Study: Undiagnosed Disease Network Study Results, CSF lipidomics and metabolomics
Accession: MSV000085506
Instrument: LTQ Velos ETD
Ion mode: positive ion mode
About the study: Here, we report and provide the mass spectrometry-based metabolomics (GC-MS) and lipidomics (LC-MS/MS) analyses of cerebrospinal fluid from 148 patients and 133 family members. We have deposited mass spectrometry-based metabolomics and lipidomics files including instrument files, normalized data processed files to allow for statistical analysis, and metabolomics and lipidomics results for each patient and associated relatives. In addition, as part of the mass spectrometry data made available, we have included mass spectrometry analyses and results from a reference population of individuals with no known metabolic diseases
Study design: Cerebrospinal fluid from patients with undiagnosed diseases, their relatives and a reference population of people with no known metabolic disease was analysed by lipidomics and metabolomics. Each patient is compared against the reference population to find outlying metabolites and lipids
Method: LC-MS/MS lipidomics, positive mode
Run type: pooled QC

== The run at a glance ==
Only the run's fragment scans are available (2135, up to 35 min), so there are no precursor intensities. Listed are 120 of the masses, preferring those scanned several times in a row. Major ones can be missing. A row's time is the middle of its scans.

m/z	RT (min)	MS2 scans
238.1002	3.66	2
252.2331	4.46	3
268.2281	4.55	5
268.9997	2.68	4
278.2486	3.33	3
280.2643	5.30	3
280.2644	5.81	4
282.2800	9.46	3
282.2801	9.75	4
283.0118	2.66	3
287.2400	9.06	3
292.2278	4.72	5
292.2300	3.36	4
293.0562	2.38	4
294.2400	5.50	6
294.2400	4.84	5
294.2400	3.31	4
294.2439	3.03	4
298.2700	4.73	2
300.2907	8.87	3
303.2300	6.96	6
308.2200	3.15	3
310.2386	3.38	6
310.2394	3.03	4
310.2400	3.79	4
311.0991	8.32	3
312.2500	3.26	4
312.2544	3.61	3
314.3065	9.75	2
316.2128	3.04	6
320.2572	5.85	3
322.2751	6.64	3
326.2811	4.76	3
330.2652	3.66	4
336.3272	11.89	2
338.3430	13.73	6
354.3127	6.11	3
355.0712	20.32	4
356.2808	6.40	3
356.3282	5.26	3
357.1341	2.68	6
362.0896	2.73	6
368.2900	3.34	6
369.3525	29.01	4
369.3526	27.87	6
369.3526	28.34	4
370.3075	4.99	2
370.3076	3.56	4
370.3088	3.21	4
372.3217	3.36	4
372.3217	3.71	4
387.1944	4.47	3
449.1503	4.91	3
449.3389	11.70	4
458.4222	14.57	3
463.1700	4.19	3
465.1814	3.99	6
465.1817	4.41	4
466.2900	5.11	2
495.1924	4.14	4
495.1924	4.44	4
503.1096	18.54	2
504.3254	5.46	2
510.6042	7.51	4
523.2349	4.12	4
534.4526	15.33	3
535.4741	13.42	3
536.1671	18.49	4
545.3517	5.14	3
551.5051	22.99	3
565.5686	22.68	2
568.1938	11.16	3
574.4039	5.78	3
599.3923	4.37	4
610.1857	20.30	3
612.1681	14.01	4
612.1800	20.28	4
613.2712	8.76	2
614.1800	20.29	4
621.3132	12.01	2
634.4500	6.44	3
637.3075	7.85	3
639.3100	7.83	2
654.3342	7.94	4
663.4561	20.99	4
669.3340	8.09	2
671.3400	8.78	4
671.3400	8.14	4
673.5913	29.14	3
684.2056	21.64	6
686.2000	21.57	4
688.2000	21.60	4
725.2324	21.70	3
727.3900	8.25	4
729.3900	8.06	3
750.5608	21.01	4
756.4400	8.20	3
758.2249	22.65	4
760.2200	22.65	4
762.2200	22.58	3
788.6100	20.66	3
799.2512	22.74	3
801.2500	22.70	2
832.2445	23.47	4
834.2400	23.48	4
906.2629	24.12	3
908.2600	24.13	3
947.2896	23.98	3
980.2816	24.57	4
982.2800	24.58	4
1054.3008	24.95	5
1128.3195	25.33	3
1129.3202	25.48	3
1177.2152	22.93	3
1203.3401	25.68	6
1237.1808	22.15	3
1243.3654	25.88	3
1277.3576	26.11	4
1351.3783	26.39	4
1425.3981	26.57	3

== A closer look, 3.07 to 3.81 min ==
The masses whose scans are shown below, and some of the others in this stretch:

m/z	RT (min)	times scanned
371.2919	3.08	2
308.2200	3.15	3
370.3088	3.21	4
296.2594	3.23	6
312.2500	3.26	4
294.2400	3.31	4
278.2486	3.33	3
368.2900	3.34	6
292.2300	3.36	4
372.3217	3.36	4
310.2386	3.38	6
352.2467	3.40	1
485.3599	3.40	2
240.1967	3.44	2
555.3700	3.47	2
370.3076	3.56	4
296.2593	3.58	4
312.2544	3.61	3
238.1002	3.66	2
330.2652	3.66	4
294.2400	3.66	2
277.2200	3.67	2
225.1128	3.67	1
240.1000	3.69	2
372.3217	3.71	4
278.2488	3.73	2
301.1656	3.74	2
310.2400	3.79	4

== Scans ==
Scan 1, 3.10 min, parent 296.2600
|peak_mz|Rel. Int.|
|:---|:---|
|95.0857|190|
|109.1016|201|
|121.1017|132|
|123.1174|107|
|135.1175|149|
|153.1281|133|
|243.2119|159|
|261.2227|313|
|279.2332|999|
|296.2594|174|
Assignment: Ion formula C18H34NO2+; adduct and structure open.
Peak assignments:
  296.2594 precursor
  279.2332 C18H31O2+
  261.2227 C18H29O+
  243.2119 C18H27+
  153.1281 C10H17O+
  135.1175 C10H15+
  123.1174 C9H15+
  121.1017 C9H13+
  109.1016 C8H13+
  95.0857 C7H11+

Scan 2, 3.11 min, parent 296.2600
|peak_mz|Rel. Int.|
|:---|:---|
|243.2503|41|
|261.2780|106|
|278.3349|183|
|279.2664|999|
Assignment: Ion formula C18H34NO2+; adduct and structure open. A better scan would help confirm this. Some main peaks are unassigned, so the spectrum may be mixed.

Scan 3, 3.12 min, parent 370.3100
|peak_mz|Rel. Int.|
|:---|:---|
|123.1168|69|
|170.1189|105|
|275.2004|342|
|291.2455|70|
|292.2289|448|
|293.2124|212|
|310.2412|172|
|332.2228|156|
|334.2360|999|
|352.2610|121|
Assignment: Low-mass fragments fit 170.1189 C9H16NO2+, 123.1168 C9H15+. No confident formula. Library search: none.

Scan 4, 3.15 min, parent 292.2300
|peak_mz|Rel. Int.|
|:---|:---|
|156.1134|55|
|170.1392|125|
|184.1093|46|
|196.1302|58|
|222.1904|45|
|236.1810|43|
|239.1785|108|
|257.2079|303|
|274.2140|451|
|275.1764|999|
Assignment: Tentative composition C18H30NO2+. A better scan would help confirm this. Some main peaks are unassigned, so the spectrum may be mixed.

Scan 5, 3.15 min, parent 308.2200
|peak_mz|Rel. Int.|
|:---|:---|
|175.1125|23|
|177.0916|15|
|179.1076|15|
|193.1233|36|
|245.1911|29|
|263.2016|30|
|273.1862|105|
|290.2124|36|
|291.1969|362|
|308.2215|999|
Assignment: Ion formula C18H30NO3+; adduct and structure open.
Peak assignments:
  308.2215 precursor
  291.1969 C18H27O3+
  290.2124 C18H28NO2+
  273.1862 C18H25O2+
  263.2016 C17H27O2+
  245.1911 C17H25O+
  193.1233 C12H17O2+
  179.1076 C11H15O2+
  177.0916 C11H13O2+
  175.1125 C12H15O+

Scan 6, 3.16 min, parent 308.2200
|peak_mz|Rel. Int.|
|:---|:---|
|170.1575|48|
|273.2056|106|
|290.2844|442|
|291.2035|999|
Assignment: Ion formula C18H30NO3+; adduct and structure open. A better scan would help confirm this. Some main peaks are unassigned, so the spectrum may be mixed.

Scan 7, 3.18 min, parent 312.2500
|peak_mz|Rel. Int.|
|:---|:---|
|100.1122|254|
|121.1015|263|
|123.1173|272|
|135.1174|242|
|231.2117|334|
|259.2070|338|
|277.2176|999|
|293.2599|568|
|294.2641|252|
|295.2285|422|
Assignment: Low-mass fragments fit 100.1122 C6H14N+. No confident formula. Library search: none.

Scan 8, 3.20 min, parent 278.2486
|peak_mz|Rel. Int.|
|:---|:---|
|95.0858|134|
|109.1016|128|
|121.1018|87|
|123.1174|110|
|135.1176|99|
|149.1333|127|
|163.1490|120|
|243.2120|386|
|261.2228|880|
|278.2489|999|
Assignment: Ion formula C18H32NO+; adduct and structure open.
Peak assignments:
  278.2489 precursor
  261.2228 C18H29O+
  243.2120 C18H27+
  163.1490 C12H19+
  149.1333 C11H17+
  135.1176 C10H15+
  123.1174 C9H15+
  121.1018 C9H13+
  109.1016 C8H13+
  95.0858 C7H11+

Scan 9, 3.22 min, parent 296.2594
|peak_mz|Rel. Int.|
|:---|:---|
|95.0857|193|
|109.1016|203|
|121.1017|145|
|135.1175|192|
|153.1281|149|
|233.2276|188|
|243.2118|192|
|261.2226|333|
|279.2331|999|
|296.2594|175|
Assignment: Ion formula C18H34NO2+; adduct and structure open.
Peak assignments:
  296.2594 precursor
  279.2331 C18H31O2+
  261.2226 C18H29O+
  243.2118 C18H27+
  233.2276 C17H29+
  153.1281 C10H17O+
  135.1175 C10H15+
  121.1017 C9H13+
  109.1016 C8H13+
  95.0857 C7H11+

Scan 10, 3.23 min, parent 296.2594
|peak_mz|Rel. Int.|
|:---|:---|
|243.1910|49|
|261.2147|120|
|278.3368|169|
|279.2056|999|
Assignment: Ion formula C18H34NO2+; adduct and structure open. A better scan would help confirm this. Some main peaks are unassigned, so the spectrum may be mixed.

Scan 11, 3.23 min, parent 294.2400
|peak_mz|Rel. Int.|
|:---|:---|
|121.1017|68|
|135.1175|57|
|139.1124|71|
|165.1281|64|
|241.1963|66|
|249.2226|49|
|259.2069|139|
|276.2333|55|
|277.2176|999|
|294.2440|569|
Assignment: No confident formula. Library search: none.

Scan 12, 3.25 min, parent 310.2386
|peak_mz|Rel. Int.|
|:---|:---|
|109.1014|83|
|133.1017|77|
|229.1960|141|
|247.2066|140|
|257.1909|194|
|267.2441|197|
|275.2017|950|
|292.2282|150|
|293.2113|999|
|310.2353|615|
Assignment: Ion formula C18H32NO3+; adduct and structure open.
Candidates for C18H28O3 [M+NH4]+, with the chance of each:
  FA 18:4+1O, CCC=CCC1C(=O)C=CC1CCCCCCCC(=O)O (11%)
  not listed (89%)
Peak assignments:
  310.2353 precursor
  293.2113 C18H29O3+
  292.2282 C18H30NO2+
  275.2017 C18H27O2+
  257.1909 C18H25O+
  247.2066 C17H27O+
  229.1960 C17H25+
  133.1017 C10H13+
  109.1014 C8H13+

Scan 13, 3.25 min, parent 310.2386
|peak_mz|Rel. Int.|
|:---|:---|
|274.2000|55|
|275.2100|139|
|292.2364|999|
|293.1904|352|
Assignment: Ion formula C18H32NO3+; adduct and structure open. A better scan would help confirm this. Some main peaks are unassigned, so the spectrum may be mixed.

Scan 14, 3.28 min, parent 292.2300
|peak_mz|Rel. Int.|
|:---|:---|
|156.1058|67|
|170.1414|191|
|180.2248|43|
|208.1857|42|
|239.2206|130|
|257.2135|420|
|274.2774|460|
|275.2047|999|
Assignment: Tentative composition C18H30NO2+. A better scan would help confirm this.

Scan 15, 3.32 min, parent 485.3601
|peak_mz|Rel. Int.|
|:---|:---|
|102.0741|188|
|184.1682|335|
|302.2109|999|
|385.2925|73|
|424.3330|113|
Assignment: C26H49N2O6+; most likely C26H48N2O6 as [M+H]+. No structure assigned. A better scan would help confirm this.
Candidates for C26H48N2O6 [M+H]+, with the chance of each:
  CC1(C)CC(OC(=O)CCC(=O)OC2CC(C)(C)N(CCO)C(C)(C)C2)CC(C)(C)N1CCO (44%)
  CCON1C(C)(C)CC(OC(=O)CCC(=O)OC2CC(C)(C)N(OCC)C(C)(C)C2)CC1(C)C (5%)
  not listed (51%)
Peak assignments:
  385.2925 C22H41O5+

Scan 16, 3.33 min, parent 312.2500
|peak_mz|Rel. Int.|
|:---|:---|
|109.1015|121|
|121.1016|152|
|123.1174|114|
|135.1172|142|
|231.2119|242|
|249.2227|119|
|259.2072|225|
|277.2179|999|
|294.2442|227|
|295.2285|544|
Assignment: Low-mass fragments fit 109.1015 C8H13+. No confident formula. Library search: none.

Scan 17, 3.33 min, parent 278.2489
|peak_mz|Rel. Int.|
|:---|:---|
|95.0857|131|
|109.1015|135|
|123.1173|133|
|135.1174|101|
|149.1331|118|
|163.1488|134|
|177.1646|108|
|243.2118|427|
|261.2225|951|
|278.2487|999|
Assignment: Ion formula C18H32NO+; adduct and structure open.
Peak assignments:
  278.2487 precursor
  261.2225 C18H29O+
  243.2118 C18H27+
  177.1646 C13H21+
  163.1488 C12H19+
  149.1331 C11H17+
  135.1174 C10H15+
  123.1173 C9H15+
  109.1015 C8H13+
  95.0857 C7H11+

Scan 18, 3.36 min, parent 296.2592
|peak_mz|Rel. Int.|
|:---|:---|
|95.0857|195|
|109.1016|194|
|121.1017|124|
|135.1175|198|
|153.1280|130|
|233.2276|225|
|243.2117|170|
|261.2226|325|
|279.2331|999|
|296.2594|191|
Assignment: Ion formula C18H34NO2+; adduct and structure open.
Peak assignments:
  296.2594 precursor
  279.2331 C18H31O2+
  261.2226 C18H29O+
  243.2117 C18H27+
  233.2276 C17H29+
  153.1280 C10H17O+
  135.1175 C10H15+
  121.1017 C9H13+
  109.1016 C8H13+
  95.0857 C7H11+

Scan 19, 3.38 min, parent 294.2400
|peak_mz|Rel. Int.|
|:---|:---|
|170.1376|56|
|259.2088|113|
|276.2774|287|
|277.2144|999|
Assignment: Mass differences fit NH3 to 277.2144. Formula candidates: C13H32N3O4+ 0.13. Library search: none.

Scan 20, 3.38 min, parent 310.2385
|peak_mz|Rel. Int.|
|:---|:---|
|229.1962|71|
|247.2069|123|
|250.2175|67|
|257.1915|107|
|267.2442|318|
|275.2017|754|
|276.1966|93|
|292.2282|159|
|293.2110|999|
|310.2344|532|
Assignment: Mass differences fit NH3 to 293.2110, H2O to 292.2282, H2O + NH3 to 275.2017. No confident formula. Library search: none.

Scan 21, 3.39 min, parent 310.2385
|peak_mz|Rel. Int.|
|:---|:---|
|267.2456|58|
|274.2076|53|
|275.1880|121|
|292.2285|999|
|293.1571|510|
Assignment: Ion formula C18H32NO3+; adduct and structure open. A better scan would help confirm this.
Candidates for C18H28O3 [M+NH4]+, with the chance of each:
  FA 18:4+1O, CCC=CCC1C(=O)C=CC1CCCCCCCC(=O)O (10%)
  not listed (90%)
Peak assignments:
  292.2285 C18H30NO2+

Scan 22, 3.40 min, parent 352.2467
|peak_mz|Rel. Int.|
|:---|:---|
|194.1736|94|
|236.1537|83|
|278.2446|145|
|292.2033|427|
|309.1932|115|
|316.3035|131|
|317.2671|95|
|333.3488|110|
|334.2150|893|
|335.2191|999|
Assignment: Mass differences fit NH3 to 335.2191, C2H2O3 to 278.2446. No confident formula. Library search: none.

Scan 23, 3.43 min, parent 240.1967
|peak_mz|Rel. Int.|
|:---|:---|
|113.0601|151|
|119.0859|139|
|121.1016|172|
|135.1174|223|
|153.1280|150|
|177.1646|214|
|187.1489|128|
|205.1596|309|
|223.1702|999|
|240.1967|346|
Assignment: Ion formula C14H26NO2+; adduct and structure open.
Peak assignments:
  240.1967 precursor
  223.1702 C14H23O2+
  205.1596 C14H21O+
  187.1489 C14H19+
  177.1646 C13H21+
  153.1280 C10H17O+
  135.1174 C10H15+
  121.1016 C9H13+
  119.0859 C9H11+
  113.0601 C6H9O2+

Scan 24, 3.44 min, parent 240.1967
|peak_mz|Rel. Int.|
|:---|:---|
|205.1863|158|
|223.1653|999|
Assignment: Tentative composition C14H26NO2+. Some main peaks are unassigned, so the spectrum may be mixed.

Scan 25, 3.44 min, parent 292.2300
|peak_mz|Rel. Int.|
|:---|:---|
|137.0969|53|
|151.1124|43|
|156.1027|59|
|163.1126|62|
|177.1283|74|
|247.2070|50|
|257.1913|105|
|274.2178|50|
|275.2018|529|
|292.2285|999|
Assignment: Ion formula C18H30NO2+; adduct and structure open.
Peak assignments:
  292.2285 precursor
  275.2018 C18H27O2+
  274.2178 C18H28NO+
  257.1913 C18H25O+
  247.2070 C17H27O+
  177.1283 C12H17O+
  163.1126 C11H15O+
  156.1027 C8H14NO2+
  151.1124 C10H15O+
  137.0969 C9H13O+

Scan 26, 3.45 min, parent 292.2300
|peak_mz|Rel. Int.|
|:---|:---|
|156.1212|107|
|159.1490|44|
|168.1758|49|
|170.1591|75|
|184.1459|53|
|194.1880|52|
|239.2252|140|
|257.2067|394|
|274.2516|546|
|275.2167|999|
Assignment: Ion formula C18H30NO2+; adduct and structure open. A better scan would help confirm this. Some main peaks are unassigned, so the spectrum may be mixed.

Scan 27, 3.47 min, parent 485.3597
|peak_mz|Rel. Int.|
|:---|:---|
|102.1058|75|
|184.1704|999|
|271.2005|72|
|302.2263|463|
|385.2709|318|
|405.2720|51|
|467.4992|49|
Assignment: C26H49N2O6+; most likely C26H48N2O6 as [M+H]+. No structure assigned. A better scan would help confirm this.
Candidates for C26H48N2O6 [M+H]+, with the chance of each:
  CC1(C)CC(OC(=O)CCC(=O)OC2CC(C)(C)N(CCO)C(C)(C)C2)CC(C)(C)N1CCO (18%)
  CC1(C)CC(O)CC(C)(C)N1CCOC(=O)CCC(=O)OCCN1C(C)(C)CC(O)CC1(C)C (in silico) (7%)
  CCON1C(C)(C)CC(OC(=O)CCC(=O)OC2CC(C)(C)N(OCC)C(C)(C)C2)CC1(C)C (5%)
  CC(O)N1C(C)(C)CC(OC(=O)CCC(=O)OC2CC(C)(C)N(C(C)O)C(C)(C)C2)CC1(C)C (4%)
  not listed (66%)
Peak assignments:
  385.2709 C20H37N2O5+
  271.2005 C14H27N2O3+
  184.1704 C11H22NO+

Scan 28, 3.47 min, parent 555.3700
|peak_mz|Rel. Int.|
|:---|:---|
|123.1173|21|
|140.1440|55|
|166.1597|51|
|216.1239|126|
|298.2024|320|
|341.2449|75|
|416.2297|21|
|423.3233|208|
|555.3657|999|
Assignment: Low-mass fragments fit 166.1597 C11H20N+, 140.1440 C9H18N+, 123.1173 C9H15+. No confident formula. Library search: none.

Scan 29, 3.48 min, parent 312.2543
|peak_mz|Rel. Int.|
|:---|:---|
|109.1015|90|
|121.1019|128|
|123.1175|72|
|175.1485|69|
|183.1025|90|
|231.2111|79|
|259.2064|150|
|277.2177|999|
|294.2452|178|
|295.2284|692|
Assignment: Ion formula C18H34NO3+; adduct and structure open.
Peak assignments:
  295.2284 C18H31O3+
  294.2452 C18H32NO2+
  277.2177 C18H29O2+
  259.2064 C18H27O+
  231.2111 C17H27+
  183.1025 C10H15O3+
  123.1175 C9H15+
  121.1019 C9H13+
  109.1015 C8H13+

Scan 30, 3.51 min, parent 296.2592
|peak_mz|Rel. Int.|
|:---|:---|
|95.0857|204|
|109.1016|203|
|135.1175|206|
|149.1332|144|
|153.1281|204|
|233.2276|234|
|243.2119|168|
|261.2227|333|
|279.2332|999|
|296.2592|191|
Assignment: Ion formula C18H34NO2+; adduct and structure open.
Peak assignments:
  296.2592 precursor
  279.2332 C18H31O2+
  261.2227 C18H29O+
  243.2119 C18H27+
  233.2276 C17H29+
  153.1281 C10H17O+
  149.1332 C11H17+
  135.1175 C10H15+
  109.1016 C8H13+
  95.0857 C7H11+

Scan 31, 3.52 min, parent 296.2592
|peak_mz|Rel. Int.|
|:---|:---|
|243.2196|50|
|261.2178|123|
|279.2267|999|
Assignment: Ion formula C18H34NO2+; adduct and structure open. A better scan would help confirm this. Some main peaks are unassigned, so the spectrum may be mixed.

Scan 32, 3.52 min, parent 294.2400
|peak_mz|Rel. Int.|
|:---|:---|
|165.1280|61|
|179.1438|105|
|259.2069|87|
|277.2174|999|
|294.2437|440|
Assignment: Tentative composition C18H32NO2+.
Peak assignments:
  294.2437 precursor
  277.2174 C18H29O2+
  259.2069 C18H27O+
  179.1438 C12H19O+
  165.1280 C11H17O+

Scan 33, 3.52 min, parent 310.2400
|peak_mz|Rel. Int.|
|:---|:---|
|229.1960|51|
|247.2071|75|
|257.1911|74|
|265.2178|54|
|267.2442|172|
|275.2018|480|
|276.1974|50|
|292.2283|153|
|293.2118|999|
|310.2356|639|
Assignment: Ion formula C18H32NO3+; adduct and structure open.
Candidates for C18H28O3 [M+NH4]+, with the chance of each:
  FA 18:4+1O, CCC=CCC1C(=O)C=CC1CCCCCCCC(=O)O (11%)
  not listed (89%)
Peak assignments:
  310.2356 precursor
  293.2118 C18H29O3+
  292.2283 C18H30NO2+
  276.1974 C17H26NO2+
  275.2018 C18H27O2+
  265.2178 C17H29O2+
  257.1911 C18H25O+
  247.2071 C17H27O+
  229.1960 C17H25+

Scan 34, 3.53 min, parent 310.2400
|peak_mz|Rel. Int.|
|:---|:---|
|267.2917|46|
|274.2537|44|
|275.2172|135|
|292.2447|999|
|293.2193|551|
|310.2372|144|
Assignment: Ion formula C18H32NO3+; adduct and structure open. A better scan would help confirm this. Some main peaks are unassigned, so the spectrum may be mixed.

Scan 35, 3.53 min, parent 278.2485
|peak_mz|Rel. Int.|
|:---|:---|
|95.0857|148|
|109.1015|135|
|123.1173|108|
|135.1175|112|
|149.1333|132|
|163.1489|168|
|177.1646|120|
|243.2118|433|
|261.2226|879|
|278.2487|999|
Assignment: Ion formula C18H32NO+; adduct and structure open.
Peak assignments:
  278.2487 precursor
  261.2226 C18H29O+
  243.2118 C18H27+
  177.1646 C13H21+
  163.1489 C12H19+
  149.1333 C11H17+
  135.1175 C10H15+
  123.1173 C9H15+
  109.1015 C8H13+
  95.0857 C7H11+

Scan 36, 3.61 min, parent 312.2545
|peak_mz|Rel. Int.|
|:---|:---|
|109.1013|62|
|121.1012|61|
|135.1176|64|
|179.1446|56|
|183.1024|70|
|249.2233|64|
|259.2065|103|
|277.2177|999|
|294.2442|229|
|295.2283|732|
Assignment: Ion formula C18H34NO3+; adduct and structure open.
Peak assignments:
  295.2283 C18H31O3+
  294.2442 C18H32NO2+
  277.2177 C18H29O2+
  259.2065 C18H27O+
  249.2233 C17H29O+
  183.1024 C10H15O3+
  179.1446 C12H19O+
  135.1176 C10H15+
  121.1012 C9H13+
  109.1013 C8H13+

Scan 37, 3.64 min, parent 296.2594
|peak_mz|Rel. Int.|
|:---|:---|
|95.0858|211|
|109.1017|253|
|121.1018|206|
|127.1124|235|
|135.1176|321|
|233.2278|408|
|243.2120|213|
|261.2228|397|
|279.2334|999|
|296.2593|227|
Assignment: Ion formula C18H34NO2+; adduct and structure open.
Peak assignments:
  296.2593 precursor
  279.2334 C18H31O2+
  261.2228 C18H29O+
  243.2120 C18H27+
  233.2278 C17H29+
  135.1176 C10H15+
  127.1124 C8H15O+
  121.1018 C9H13+
  109.1017 C8H13+
  95.0858 C7H11+

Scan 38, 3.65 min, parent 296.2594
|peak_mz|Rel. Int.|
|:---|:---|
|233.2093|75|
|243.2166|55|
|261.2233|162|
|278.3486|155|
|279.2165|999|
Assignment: Ion formula C18H34NO2+; adduct and structure open. A better scan would help confirm this.

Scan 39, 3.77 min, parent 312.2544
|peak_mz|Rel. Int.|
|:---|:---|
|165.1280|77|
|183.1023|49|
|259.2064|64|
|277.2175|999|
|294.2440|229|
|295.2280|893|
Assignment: Ion formula C18H34NO3+; adduct and structure open.
Peak assignments:
  295.2280 C18H31O3+
  294.2440 C18H32NO2+
  277.2175 C18H29O2+
  259.2064 C18H27O+
  183.1023 C10H15O3+
  165.1280 C11H17O+

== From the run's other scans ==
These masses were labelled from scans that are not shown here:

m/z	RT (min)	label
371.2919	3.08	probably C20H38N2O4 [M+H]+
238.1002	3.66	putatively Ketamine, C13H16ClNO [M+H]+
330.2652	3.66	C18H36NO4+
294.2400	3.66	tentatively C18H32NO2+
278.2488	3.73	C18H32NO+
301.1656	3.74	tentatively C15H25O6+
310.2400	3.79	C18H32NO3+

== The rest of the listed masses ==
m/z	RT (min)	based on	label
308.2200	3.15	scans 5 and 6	C18H30NO3+
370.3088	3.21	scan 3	unknown
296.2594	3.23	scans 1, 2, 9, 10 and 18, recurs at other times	C18H34NO2+ (perhaps background, or a peak's tail)
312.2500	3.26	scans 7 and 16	unknown
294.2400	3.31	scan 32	tentatively C18H32NO2+
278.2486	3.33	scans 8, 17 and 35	C18H32NO+
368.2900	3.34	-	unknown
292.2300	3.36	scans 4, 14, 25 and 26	tentatively C18H30NO2+ (the spectrum may be mixed)
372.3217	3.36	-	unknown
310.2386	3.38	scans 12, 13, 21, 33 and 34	C18H32NO3+
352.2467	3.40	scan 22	unknown
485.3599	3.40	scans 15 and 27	probably C26H48N2O6 [M+H]+
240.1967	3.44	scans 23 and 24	C14H26NO2+
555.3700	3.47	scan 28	unknown
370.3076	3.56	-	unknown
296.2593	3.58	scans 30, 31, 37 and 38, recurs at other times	C18H34NO2+ (perhaps background, or a peak's tail)
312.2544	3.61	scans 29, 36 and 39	C18H34NO3+
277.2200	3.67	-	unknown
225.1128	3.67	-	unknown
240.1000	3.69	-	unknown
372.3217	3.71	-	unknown